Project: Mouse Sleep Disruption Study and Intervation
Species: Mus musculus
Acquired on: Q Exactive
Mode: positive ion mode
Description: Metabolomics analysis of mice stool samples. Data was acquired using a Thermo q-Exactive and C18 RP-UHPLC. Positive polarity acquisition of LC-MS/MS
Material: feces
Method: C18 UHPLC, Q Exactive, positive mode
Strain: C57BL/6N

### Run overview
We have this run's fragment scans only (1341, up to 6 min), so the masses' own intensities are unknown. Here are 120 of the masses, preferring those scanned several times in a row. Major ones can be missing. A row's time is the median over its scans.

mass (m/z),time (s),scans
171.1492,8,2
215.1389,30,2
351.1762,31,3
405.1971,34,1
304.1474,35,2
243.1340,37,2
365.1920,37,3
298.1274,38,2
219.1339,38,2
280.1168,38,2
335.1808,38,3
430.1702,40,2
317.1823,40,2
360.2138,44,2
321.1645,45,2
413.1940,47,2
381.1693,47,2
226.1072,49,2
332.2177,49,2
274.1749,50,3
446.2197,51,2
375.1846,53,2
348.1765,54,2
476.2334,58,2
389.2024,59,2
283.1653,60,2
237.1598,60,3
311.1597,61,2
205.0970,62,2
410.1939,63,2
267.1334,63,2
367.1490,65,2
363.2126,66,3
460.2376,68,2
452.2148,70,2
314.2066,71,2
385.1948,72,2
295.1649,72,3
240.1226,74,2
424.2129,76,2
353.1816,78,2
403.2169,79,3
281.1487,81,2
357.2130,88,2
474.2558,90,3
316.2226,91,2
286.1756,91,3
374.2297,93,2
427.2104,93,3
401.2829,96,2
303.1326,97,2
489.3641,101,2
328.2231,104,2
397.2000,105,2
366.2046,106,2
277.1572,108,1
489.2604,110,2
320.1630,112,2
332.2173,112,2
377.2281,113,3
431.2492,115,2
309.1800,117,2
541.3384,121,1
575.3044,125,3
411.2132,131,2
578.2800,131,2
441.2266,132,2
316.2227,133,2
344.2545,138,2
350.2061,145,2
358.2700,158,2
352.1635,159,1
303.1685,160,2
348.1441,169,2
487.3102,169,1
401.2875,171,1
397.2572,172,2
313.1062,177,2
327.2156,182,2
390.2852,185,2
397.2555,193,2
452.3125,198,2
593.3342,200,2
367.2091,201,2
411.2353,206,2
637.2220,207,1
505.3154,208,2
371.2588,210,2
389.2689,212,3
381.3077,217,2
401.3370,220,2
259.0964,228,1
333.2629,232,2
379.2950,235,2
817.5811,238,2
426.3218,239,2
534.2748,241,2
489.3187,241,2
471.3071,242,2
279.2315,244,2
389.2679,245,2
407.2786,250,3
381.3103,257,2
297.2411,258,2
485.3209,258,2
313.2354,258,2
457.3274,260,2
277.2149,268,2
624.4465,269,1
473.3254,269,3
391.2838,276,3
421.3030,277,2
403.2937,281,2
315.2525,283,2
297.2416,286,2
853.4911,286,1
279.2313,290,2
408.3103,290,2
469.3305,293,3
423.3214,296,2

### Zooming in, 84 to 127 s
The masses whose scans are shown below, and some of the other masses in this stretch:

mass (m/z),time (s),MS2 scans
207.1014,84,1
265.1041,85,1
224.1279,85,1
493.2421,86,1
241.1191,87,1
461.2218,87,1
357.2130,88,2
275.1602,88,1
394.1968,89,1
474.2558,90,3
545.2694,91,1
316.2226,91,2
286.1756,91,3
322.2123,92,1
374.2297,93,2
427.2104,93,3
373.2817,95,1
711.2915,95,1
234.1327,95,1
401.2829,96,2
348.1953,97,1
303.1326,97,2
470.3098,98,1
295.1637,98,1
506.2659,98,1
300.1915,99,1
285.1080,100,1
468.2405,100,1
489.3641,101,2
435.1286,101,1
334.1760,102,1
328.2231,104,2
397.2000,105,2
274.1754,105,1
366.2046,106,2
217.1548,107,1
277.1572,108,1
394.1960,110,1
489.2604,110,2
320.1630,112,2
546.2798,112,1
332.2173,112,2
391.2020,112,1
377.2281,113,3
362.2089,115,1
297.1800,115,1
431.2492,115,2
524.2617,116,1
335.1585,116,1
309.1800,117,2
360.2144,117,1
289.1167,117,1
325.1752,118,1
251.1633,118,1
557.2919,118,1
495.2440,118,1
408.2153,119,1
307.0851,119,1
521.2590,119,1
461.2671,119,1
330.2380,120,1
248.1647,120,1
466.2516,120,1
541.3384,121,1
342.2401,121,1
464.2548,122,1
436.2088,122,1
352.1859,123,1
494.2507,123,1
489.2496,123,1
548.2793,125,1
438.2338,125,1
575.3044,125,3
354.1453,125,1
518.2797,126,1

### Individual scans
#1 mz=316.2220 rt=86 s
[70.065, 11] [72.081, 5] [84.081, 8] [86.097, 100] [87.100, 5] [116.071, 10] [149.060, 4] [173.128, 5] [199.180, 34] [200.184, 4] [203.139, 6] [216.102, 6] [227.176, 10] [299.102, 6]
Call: Likely formula C15H29N3O4 ([M+H]+, ion C15H30N3O4+). A better scan would help confirm this. (p = 0.89).
Peaks:
227.176 C12H23N2O2+
203.139 C9H19N2O3+
199.180 C11H23N2O+
173.128 C8H17N2O2+
116.071 C5H10NO2+
86.097 C5H12N+
84.081 C5H10N+
72.081 C4H10N+
70.065 C4H8N+

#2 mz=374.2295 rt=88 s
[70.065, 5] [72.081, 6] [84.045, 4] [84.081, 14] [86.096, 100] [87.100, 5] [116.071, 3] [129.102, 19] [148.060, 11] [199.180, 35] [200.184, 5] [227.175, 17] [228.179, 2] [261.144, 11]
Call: Tentatively Ile-Ile-Glu, CCC(C)C(N)C(=O)NC(C(=O)NC(CCC(=O)O)C(=O)O)C(C)CC or a related isomer (C17H31N3O6, [M+H]+). (p = 0.51).
Peaks:
261.144 C11H21N2O5+
227.175 C12H23N2O2+
199.180 C11H23N2O+
148.060 C5H10NO4+
86.096 C5H12N+
84.081 C5H10N+
72.081 C4H10N+
70.065 C4H8N+
Chance of each structure for C17H31N3O6 [M+H]+:
Ile-Ile-Glu, CCC(C)C(N)C(=O)NC(C(=O)NC(CCC(=O)O)C(=O)O)C(C)CC, p=0.17
Leu-Leu-Glu, CC(C)CC(N)C(=O)NC(CC(C)C)C(=O)NC(CCC(=O)O)C(=O)O, p=0.10
Ile-Leu-Glu, CCC(C)C(N)C(=O)NC(CC(C)C)C(=O)NC(CCC(=O)O)C(=O)O, p=0.07
Leu-Ile-Glu, CCC(C)C(NC(=O)C(N)CC(C)C)C(=O)NC(CCC(=O)O)C(=O)O, p=0.05
something else, p=0.61

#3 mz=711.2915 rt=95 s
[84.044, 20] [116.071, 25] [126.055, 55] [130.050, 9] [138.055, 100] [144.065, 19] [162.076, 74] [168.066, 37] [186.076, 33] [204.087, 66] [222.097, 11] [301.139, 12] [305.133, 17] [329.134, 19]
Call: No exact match. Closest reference: (NAG)(NAM)-Ae, CC(=O)NC1C(OC2C(CO)OC(O)C(NC(C)=O)C2OC(C)C(=O)NC(C)C(=O)NC(CCC(=O)O)C(=O)O)OC(CO)C(O)C1O ([M+H]+ 697.2774), shifted by +14.0157 (+CH2). So [M+H]+ of C28H46N4O17. Suggests one more CH2 (methylated form or homolog). The link is tentative.
Peaks:
301.139 C13H21N2O6+
204.087 C8H14NO5+
186.076 C8H12NO4+
168.066 C8H10NO3+
162.076 C6H12NO4+
144.065 C6H10NO3+
138.055 C7H8NO2+
130.050 C5H8NO3+
126.055 C6H8NO2+
116.071 C5H10NO2+
84.044 C4H6NO+

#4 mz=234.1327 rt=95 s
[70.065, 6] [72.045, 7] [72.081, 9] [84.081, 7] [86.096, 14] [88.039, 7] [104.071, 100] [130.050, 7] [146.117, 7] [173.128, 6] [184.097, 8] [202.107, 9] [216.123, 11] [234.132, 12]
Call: [M+H]+ of C10H19NO5; best candidate, uncertain: Methyl pantothenate, COC(=O)CCNC(=O)C(O)C(C)(C)CO. (p = 0.53). Class: Carboxylic acids and derivatives.
Peaks:
234.132 C10H20NO5+ (precursor)
216.123 C10H18NO4+
202.107 C9H16NO4+
184.097 C9H14NO3+
146.117 C7H16NO2+
130.050 C5H8NO3+
104.071 C4H10NO2+
88.039 C3H6NO2+
86.096 C5H12N+
84.081 C5H10N+
72.081 C4H10N+
72.045 C3H6NO+
70.065 C4H8N+
Chance of each structure for C10H19NO5 [M+H]+:
Methyl pantothenate, COC(=O)CCNC(=O)C(O)C(C)(C)CO, p=0.53
CC(CC(=O)O)NC(=O)C(O)C(C)(C)CO, p=0.03
something else, p=0.44

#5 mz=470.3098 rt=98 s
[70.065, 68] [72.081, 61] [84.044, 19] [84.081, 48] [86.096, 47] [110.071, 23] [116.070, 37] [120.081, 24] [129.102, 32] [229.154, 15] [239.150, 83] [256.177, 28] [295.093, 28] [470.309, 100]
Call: Likely formula C21H39N7O5 ([M+H]+, ion C21H40N7O5+). (p = 0.95). Class: Polypeptides.
Peaks:
470.309 C21H40N7O5+ (precursor)
256.177 C11H22N5O2+
239.150 C11H19N4O2+
229.154 C11H21N2O3+
116.070 C5H10NO2+
110.071 C5H8N3+
86.096 C5H12N+
84.081 C5H10N+
84.044 C4H6NO+
72.081 C4H10N+
70.065 C4H8N+
Chance of each structure for C21H39N7O5 [M+H]+:
CC(C)C(N)C(=O)NC(CCCNC(=N)N)C(=O)NC(C(=O)N1CCCC1C(=O)O)C(C)C (in silico), p=0.15
something else, p=0.85

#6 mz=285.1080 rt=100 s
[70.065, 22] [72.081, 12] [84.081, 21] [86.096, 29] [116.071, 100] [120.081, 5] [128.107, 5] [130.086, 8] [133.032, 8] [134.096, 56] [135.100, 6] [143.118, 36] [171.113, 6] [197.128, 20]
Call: Best formula C12H16N2O6 as [M+H]+; not identified further.
Peaks:
197.128 C10H17N2O2+
171.113 C8H15N2O2+
134.096 C9H12N+
128.107 C7H14NO+
116.071 C5H10NO2+
86.096 C5H12N+
84.081 C5H10N+
72.081 C4H10N+
70.065 C4H8N+

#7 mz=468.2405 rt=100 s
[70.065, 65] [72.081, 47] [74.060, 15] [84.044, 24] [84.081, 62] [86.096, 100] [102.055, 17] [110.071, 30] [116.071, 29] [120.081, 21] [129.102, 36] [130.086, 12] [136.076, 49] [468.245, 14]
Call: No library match. Formula candidates: C27H35ClN3O2+ 0.20. Fragments with one fitting formula: 116.071 C5H10NO2+, 102.055 C4H8NO2+, 86.096 C5H12N+, 84.081 C5H10N+, 84.044 C4H6NO+, 74.060 C3H8NO+, 72.081 C4H10N+, 70.065 C4H8N+. Possible markers: 86.096 (leucine or isoleucine immonium), 84.081 (lysine or pipecolate immonium), 84.044 (glutamate or glutamine fragment).

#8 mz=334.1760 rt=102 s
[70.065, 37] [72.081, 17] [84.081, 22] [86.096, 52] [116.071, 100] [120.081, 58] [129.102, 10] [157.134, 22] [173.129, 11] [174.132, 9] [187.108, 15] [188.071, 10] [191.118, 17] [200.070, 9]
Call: Ion formula C17H24N3O4+; adduct and structure open. Another ion of the same compound would help confirm this. (p = 0.90).
Peaks:
200.070 C12H10NO2+
191.118 C11H15N2O+
188.071 C11H10NO2+
187.108 C8H15N2O3+
173.129 C8H17N2O2+
157.134 C8H17N2O+
116.071 C5H10NO2+
86.096 C5H12N+
84.081 C5H10N+
72.081 C4H10N+
70.065 C4H8N+

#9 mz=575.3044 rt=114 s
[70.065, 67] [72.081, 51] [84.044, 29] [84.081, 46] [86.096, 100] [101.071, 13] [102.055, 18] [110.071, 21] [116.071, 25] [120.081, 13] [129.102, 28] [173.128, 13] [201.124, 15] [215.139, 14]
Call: Ion formula C24H43N6O10+; adduct and structure open. (p = 0.98). Class: Carboxylic acids and derivatives.
Peaks:
215.139 C10H19N2O3+
201.124 C9H17N2O3+
173.128 C8H17N2O2+
116.071 C5H10NO2+
110.071 C5H8N3+
102.055 C4H8NO2+
101.071 C4H9N2O+
86.096 C5H12N+
84.081 C5H10N+
84.044 C4H6NO+
72.081 C4H10N+
70.065 C4H8N+

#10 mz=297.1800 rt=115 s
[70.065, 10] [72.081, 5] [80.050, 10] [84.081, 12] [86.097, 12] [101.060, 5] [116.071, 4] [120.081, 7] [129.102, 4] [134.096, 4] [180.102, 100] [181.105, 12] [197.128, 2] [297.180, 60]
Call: Ion formula probably C15H25N2O4+. Another ion of the same compound would help confirm this. (p = 0.73).
Peaks:
297.180 C15H25N2O4+ (precursor)
180.102 C10H14NO2+
101.060 C5H9O2+
86.097 C5H12N+
84.081 C5H10N+
80.050 C5H6N+
72.081 C4H10N+
70.065 C4H8N+

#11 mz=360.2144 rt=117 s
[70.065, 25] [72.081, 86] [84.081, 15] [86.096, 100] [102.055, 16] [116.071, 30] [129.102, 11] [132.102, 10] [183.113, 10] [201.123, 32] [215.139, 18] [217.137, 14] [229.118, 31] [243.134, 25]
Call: Ion formula probably C16H30N3O6+. A better scan would help confirm this. (p = 0.63).
Peaks:
243.134 C11H19N2O4+
229.118 C10H17N2O4+
215.139 C10H19N2O3+
201.123 C9H17N2O3+
183.113 C9H15N2O2+
132.102 C6H14NO2+
116.071 C5H10NO2+
102.055 C4H8NO2+
86.096 C5H12N+
84.081 C5H10N+
72.081 C4H10N+
70.065 C4H8N+

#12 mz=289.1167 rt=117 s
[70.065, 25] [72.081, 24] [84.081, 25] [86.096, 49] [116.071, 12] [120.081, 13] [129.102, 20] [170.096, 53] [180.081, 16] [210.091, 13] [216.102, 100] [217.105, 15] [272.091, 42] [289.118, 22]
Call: Likely formula C15H16N2O4 ([M+H]+, ion C15H17N2O4+). (p = 0.89). Class: Harmala alkaloids.
Peaks:
289.118 C15H17N2O4+ (precursor)
272.091 C15H14NO4+
216.102 C13H14NO2+
210.091 C14H12NO+
180.081 C13H10N+
170.096 C12H12N+
116.071 C5H10NO2+
86.096 C5H12N+
84.081 C5H10N+
72.081 C4H10N+
70.065 C4H8N+
Chance of each structure for C15H16N2O4 [M+H]+:
O=C(O)CCC1NC(C(=O)O)Cc2c1[nH]c1ccccc21, p=0.50
O=C(O)CCC1(C(=O)O)NCCc2c1[nH]c1ccccc21, p=0.05
something else, p=0.45

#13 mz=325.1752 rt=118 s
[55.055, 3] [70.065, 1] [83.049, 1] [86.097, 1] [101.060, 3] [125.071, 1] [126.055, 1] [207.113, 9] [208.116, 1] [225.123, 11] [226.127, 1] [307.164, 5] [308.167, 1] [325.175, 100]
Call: Ion formula probably C16H25N2O5+. (p = 0.80).
Peaks:
325.175 C16H25N2O5+ (precursor)
307.164 C16H23N2O4+
225.123 C11H17N2O3+
207.113 C11H15N2O2+
126.055 C6H8NO2+
125.071 C6H9N2O+
101.060 C5H9O2+
86.097 C5H12N+
83.049 C5H7O+
70.065 C4H8N+
55.055 C4H7+

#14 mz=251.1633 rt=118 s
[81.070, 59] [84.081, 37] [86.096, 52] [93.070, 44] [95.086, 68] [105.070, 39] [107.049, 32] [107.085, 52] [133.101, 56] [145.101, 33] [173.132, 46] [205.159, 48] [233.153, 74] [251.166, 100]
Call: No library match. No formula scored well. Neutral losses: H2O to 233.153, CH2O2 to 205.159. Fragments with one fitting formula: 173.132 C13H17+, 145.101 C11H13+, 133.101 C10H13+, 107.085 C8H11+, 105.070 C8H9+, 95.086 C7H11+, 93.070 C7H9+, 86.096 C5H12N+, 84.081 C5H10N+, 81.070 C6H9+. Possible markers: 86.096 (leucine or isoleucine immonium), 84.081 (lysine or pipecolate immonium).

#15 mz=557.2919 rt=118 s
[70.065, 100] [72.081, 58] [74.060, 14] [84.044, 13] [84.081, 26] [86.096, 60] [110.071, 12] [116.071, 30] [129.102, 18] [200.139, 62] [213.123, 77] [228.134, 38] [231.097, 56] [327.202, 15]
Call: Ion formula probably C24H41N6O9+. A better scan would help confirm this. (p = 0.71).
Peaks:
228.134 C10H18N3O3+
213.123 C10H17N2O3+
200.139 C9H18N3O2+
116.071 C5H10NO2+
110.071 C5H8N3+
86.096 C5H12N+
84.081 C5H10N+
84.044 C4H6NO+
74.060 C3H8NO+
72.081 C4H10N+
70.065 C4H8N+

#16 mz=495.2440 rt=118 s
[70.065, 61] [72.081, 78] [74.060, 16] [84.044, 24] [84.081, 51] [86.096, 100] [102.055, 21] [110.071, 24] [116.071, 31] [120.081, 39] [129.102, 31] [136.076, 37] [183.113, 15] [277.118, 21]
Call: Likely formula C23H34N4O8 ([M+H]+, ion C23H35N4O8+). (p = 0.79).
Peaks:
277.118 C14H17N2O4+
183.113 C9H15N2O2+
136.076 C8H10NO+
116.071 C5H10NO2+
110.071 C5H8N3+
102.055 C4H8NO2+
86.096 C5H12N+
84.081 C5H10N+
84.044 C4H6NO+
74.060 C3H8NO+
72.081 C4H10N+
70.065 C4H8N+
Chance of each structure for C23H34N4O8 [M+H]+:
CC(C)C(N)C(=O)NC(C(=O)NC(CCC(=O)O)C(=O)NC(Cc1ccccc1)C(=O)O)C(C)O (in silico), p=0.10
something else, p=0.90

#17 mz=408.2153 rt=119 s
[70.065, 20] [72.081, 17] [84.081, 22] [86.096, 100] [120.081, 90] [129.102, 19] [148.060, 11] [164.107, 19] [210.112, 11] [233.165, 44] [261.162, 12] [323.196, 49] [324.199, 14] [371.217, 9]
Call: Tentatively Leu-Phe-Glu, CC(C)CC(N)C(=O)NC(Cc1ccccc1)C(=O)NC(CCC(=O)O)C(=O)O or a related isomer (C20H29N3O6, [M+H]+). (p = 0.52). Class: Polypeptides.
Peaks:
323.196 C17H27N2O4+
233.165 C14H21N2O+
210.112 C11H16NO3+
164.107 C10H14NO+
148.060 C5H10NO4+
86.096 C5H12N+
84.081 C5H10N+
72.081 C4H10N+
70.065 C4H8N+

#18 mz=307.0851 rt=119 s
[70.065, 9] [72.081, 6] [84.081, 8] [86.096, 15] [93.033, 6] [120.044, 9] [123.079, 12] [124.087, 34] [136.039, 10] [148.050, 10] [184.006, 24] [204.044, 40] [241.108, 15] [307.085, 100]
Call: Tentatively Cc1cc(C)nc(NS(=O)(=O)c2ccc(NC=O)cc2)n1 or a related isomer (C13H14N4O3S, [M+H]+). (p = 0.52). Class: Benzene and substituted derivatives.
Peaks:
307.085 C13H15N4O3S+ (precursor)
241.108 C13H13N4O+
204.044 C6H10N3O3S+
184.006 C7H6NO3S+
148.050 C7H6N3O+
136.039 C7H6NO2+
124.087 C6H10N3+
123.079 C6H9N3+•
120.044 C7H6NO+
93.033 C6H5O+
84.081 C5H10N+
72.081 C4H10N+
70.065 C4H8N+
Chance of each structure for C13H14N4O3S [M+H]+:
Cc1cc(C)nc(NS(=O)(=O)c2ccc(NC=O)cc2)n1, p=0.41
formylsulfamethin, Cc1cc(NS(=O)(=O)c2ccc(NC=O)cc2)nc(C)n1, p=0.08
C=Nc1ccc(S(=O)(=O)Nc2nc(C)cc(C)n2)cc1O (in silico), p=0.03
something else, p=0.48

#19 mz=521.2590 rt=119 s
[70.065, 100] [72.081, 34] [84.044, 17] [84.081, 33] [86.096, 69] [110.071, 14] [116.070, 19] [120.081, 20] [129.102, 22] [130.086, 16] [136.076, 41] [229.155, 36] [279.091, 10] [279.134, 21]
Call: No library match. No formula scored well. Fragments with one fitting formula: 116.070 C5H10NO2+, 86.096 C5H12N+, 84.081 C5H10N+, 84.044 C4H6NO+, 72.081 C4H10N+, 70.065 C4H8N+. Possible markers: 86.096 (leucine or isoleucine immonium), 84.081 (lysine or pipecolate immonium), 84.044 (glutamate or glutamine fragment).

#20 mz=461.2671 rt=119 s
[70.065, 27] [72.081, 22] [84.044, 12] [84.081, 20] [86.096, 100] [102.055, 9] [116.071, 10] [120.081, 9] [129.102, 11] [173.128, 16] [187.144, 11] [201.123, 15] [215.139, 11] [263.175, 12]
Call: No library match. No formula scored well. Fragments with one fitting formula: 116.071 C5H10NO2+, 102.055 C4H8NO2+, 86.096 C5H12N+, 84.081 C5H10N+, 84.044 C4H6NO+, 72.081 C4H10N+, 70.065 C4H8N+. Possible markers: 86.096 (leucine or isoleucine immonium), 84.081 (lysine or pipecolate immonium), 70.065 (proline immonium).

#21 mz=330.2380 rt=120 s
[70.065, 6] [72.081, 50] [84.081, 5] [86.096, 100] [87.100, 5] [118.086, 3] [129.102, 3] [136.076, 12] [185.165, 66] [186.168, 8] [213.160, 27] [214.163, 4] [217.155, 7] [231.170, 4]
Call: Likely formula C16H31N3O4 ([M+H]+, ion C16H32N3O4+). (p = 1.00). Class: Polypeptides.
Peaks:
217.155 C10H21N2O3+
213.160 C11H21N2O2+
185.165 C10H21N2O+
136.076 C8H10NO+
86.096 C5H12N+
84.081 C5H10N+
72.081 C4H10N+
70.065 C4H8N+
Chance of each structure for C16H31N3O4 [M+H]+:
Leu-Val-Val, CC(C)CC(N)C(=O)NC(C(=O)NC(C(=O)O)C(C)C)C(C)C, p=0.11
Ile-Val-Val, CCC(C)C(N)C(=O)NC(C(=O)NC(C(=O)O)C(C)C)C(C)C, p=0.05
Val-Ile-Val, CCC(C)C(NC(=O)C(N)C(C)C)C(=O)NC(C(=O)O)C(C)C, p=0.05
Val-Leu-Val, CC(C)CC(NC(=O)C(N)C(C)C)C(=O)NC(C(=O)O)C(C)C, p=0.03
something else, p=0.76

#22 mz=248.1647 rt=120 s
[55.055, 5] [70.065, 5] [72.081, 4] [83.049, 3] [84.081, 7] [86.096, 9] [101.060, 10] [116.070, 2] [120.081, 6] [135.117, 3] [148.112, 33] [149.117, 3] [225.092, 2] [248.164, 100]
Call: Ion formula probably C15H22NO2+. A better scan would help confirm this. (p = 0.86).
Peaks:
248.164 C15H22NO2+ (precursor)
148.112 C10H14N+
135.117 C10H15+
116.070 C5H10NO2+
101.060 C5H9O2+
86.096 C5H12N+
84.081 C5H10N+
83.049 C5H7O+
72.081 C4H10N+
70.065 C4H8N+
55.055 C4H7+

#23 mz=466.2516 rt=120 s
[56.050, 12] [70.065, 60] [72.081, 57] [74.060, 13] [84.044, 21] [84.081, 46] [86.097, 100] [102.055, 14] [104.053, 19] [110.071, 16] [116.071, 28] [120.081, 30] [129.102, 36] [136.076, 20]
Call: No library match. Formula candidates: C27H36N3O2S+ 0.35. Fragments with one fitting formula: 116.071 C5H10NO2+, 102.055 C4H8NO2+, 86.097 C5H12N+, 84.081 C5H10N+, 84.044 C4H6NO+, 74.060 C3H8NO+, 72.081 C4H10N+, 70.065 C4H8N+, 56.050 C3H6N+. Possible markers: 86.097 (leucine or isoleucine immonium), 84.081 (lysine or pipecolate immonium), 84.044 (glutamate or glutamine fragment).

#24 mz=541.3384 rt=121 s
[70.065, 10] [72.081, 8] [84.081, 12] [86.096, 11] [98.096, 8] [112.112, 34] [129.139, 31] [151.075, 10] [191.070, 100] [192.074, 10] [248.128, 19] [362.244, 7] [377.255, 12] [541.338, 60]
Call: Likely formula C30H44N4O5 ([M+H]+, ion C30H45N4O5+). (p = 0.89).
Peaks:
541.338 C30H45N4O5+ (precursor)
377.255 C20H33N4O3+
362.244 C20H32N3O3+
248.128 C14H18NO3+
191.070 C11H11O3+
151.075 C9H11O2+
129.139 C7H17N2+
112.112 C7H14N+
98.096 C6H12N+
86.096 C5H12N+
84.081 C5H10N+
72.081 C4H10N+
70.065 C4H8N+

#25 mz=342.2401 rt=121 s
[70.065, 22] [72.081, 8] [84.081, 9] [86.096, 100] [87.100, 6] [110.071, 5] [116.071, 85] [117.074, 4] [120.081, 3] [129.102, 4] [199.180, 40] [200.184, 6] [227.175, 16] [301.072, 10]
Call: Tentatively Ile-Ile-Pro, CCC(C)C(N)C(=O)NC(C(=O)N1CCCC1C(=O)O)C(C)CC or a related isomer (C17H31N3O4, [M+H]+). (p = 0.52). Class: Carboxylic acids and derivatives.
Peaks:
227.175 C12H23N2O2+
199.180 C11H23N2O+
116.071 C5H10NO2+
110.071 C5H8N3+
86.096 C5H12N+
84.081 C5H10N+
72.081 C4H10N+
70.065 C4H8N+
Chance of each structure for C17H31N3O4 [M+H]+:
Ile-Ile-Pro, CCC(C)C(N)C(=O)NC(C(=O)N1CCCC1C(=O)O)C(C)CC, p=0.25
Ile-Leu-Pro, CCC(C)C(N)C(=O)NC(CC(C)C)C(=O)N1CCCC1C(=O)O, p=0.08
Leu-Ile-Pro, CCC(C)C(NC(=O)C(N)CC(C)C)C(=O)N1CCCC1C(=O)O, p=0.05
Leu-Leu-Pro, CC(C)CC(N)C(=O)NC(CC(C)C)C(=O)N1CCCC1C(=O)O, p=0.05
something else, p=0.57

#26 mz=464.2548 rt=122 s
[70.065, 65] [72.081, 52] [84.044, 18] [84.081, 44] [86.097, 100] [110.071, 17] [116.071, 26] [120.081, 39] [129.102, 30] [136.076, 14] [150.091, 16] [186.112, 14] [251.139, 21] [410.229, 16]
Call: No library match. Formula candidates: C27H34N3O4+ 0.10. Fragments with one fitting formula: 150.091 C9H12NO+, 116.071 C5H10NO2+, 86.097 C5H12N+, 84.081 C5H10N+, 84.044 C4H6NO+, 72.081 C4H10N+, 70.065 C4H8N+. Possible markers: 86.097 (leucine or isoleucine immonium), 84.081 (lysine or pipecolate immonium), 84.044 (glutamate or glutamine fragment).

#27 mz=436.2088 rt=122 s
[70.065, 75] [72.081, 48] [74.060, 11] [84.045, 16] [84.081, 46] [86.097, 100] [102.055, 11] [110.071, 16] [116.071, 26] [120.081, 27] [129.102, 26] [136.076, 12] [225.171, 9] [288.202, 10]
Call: Ion formula probably C21H30N3O7+. Another ion of the same compound would help confirm this. (p = 0.51).
Peaks:
136.076 C8H10NO+
116.071 C5H10NO2+
110.071 C5H8N3+
102.055 C4H8NO2+
86.097 C5H12N+
84.081 C5H10N+
84.045 C4H6NO+
74.060 C3H8NO+
72.081 C4H10N+
70.065 C4H8N+

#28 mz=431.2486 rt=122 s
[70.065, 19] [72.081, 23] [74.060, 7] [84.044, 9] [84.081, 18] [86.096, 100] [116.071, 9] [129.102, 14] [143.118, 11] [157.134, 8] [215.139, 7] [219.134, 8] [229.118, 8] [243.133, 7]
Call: Tentatively CCC(C)C(N)C(=O)NC(C)C(=O)NC(C(=O)NC(CCC(=O)O)C(=O)O)C(C)C or a related isomer (C19H34N4O7, [M+H]+). (p = 0.51).
Peaks:
243.133 C11H19N2O4+
229.118 C10H17N2O4+
219.134 C9H19N2O4+
215.139 C10H19N2O3+
157.134 C8H17N2O+
143.118 C7H15N2O+
116.071 C5H10NO2+
86.096 C5H12N+
84.081 C5H10N+
84.044 C4H6NO+
74.060 C3H8NO+
72.081 C4H10N+
70.065 C4H8N+

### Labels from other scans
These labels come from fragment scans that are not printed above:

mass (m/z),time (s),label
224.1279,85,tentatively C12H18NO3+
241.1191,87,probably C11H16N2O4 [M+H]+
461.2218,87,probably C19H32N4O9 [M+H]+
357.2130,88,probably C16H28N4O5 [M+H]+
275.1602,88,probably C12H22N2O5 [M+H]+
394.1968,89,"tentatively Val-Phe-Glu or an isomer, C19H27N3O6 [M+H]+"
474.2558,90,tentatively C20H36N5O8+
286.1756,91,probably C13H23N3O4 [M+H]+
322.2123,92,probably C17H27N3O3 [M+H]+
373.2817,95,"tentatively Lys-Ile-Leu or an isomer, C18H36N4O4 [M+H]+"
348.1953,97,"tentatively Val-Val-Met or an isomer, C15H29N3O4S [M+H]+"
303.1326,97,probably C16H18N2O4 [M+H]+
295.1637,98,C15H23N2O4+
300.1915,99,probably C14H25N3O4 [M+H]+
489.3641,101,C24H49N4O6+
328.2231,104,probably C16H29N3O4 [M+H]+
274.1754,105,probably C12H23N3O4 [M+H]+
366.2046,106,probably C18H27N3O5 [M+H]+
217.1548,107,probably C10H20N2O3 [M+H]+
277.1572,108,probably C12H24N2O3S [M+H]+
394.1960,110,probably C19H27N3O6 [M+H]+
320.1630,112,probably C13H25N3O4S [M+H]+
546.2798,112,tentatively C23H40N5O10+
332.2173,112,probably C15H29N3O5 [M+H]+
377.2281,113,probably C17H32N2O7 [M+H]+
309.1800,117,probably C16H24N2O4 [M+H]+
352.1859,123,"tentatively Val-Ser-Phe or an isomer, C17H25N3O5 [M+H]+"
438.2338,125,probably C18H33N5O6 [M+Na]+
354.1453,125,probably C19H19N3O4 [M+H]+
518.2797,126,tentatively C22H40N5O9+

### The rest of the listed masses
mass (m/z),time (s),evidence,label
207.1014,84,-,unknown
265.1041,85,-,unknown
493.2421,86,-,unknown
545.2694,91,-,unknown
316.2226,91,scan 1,probably C15H29N3O4 [M+H]+
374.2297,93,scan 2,"tentatively Ile-Ile-Glu or an isomer, C17H31N3O6 [M+H]+"
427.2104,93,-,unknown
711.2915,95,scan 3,probably C28H46N4O17 [M+H]+
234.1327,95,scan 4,"tentatively Methyl pantothenate, C10H19NO5 [M+H]+"
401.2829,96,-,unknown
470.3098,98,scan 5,probably C21H39N7O5 [M+H]+
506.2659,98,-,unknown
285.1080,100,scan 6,probably C12H16N2O6 [M+H]+
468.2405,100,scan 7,unknown
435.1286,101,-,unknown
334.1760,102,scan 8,probably C17H24N3O4+
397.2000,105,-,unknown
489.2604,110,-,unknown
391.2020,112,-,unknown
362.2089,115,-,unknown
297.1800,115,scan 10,tentatively C15H25N2O4+
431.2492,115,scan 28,"tentatively CCC(C)C(N)C(=O)NC(C)C(=O)NC(C(=O)NC(CCC(=O)O)C(=O)O)C(C)C or an isomer, C19H34N4O7 [M+H]+"
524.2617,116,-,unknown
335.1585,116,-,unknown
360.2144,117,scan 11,tentatively C16H30N3O6+
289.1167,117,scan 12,probably C15H16N2O4 [M+H]+
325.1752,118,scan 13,tentatively C16H25N2O5+
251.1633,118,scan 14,unknown
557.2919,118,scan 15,tentatively C24H41N6O9+
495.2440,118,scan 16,probably C23H34N4O8 [M+H]+
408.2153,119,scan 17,"tentatively Leu-Phe-Glu or an isomer, C20H29N3O6 [M+H]+"
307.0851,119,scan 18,"tentatively Cc1cc(C)nc(NS(=O)(=O)c2ccc(NC=O)cc2)n1 or an isomer, C13H14N4O3S [M+H]+"
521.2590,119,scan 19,unknown
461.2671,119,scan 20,unknown
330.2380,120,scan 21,probably C16H31N3O4 [M+H]+
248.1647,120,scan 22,tentatively C15H22NO2+
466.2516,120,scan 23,unknown
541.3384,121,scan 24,probably C30H44N4O5 [M+H]+
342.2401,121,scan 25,"tentatively Ile-Ile-Pro or an isomer, C17H31N3O4 [M+H]+"
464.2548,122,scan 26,unknown
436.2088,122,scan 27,tentatively C21H30N3O7+
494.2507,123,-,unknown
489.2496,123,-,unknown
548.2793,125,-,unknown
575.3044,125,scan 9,C24H43N6O10+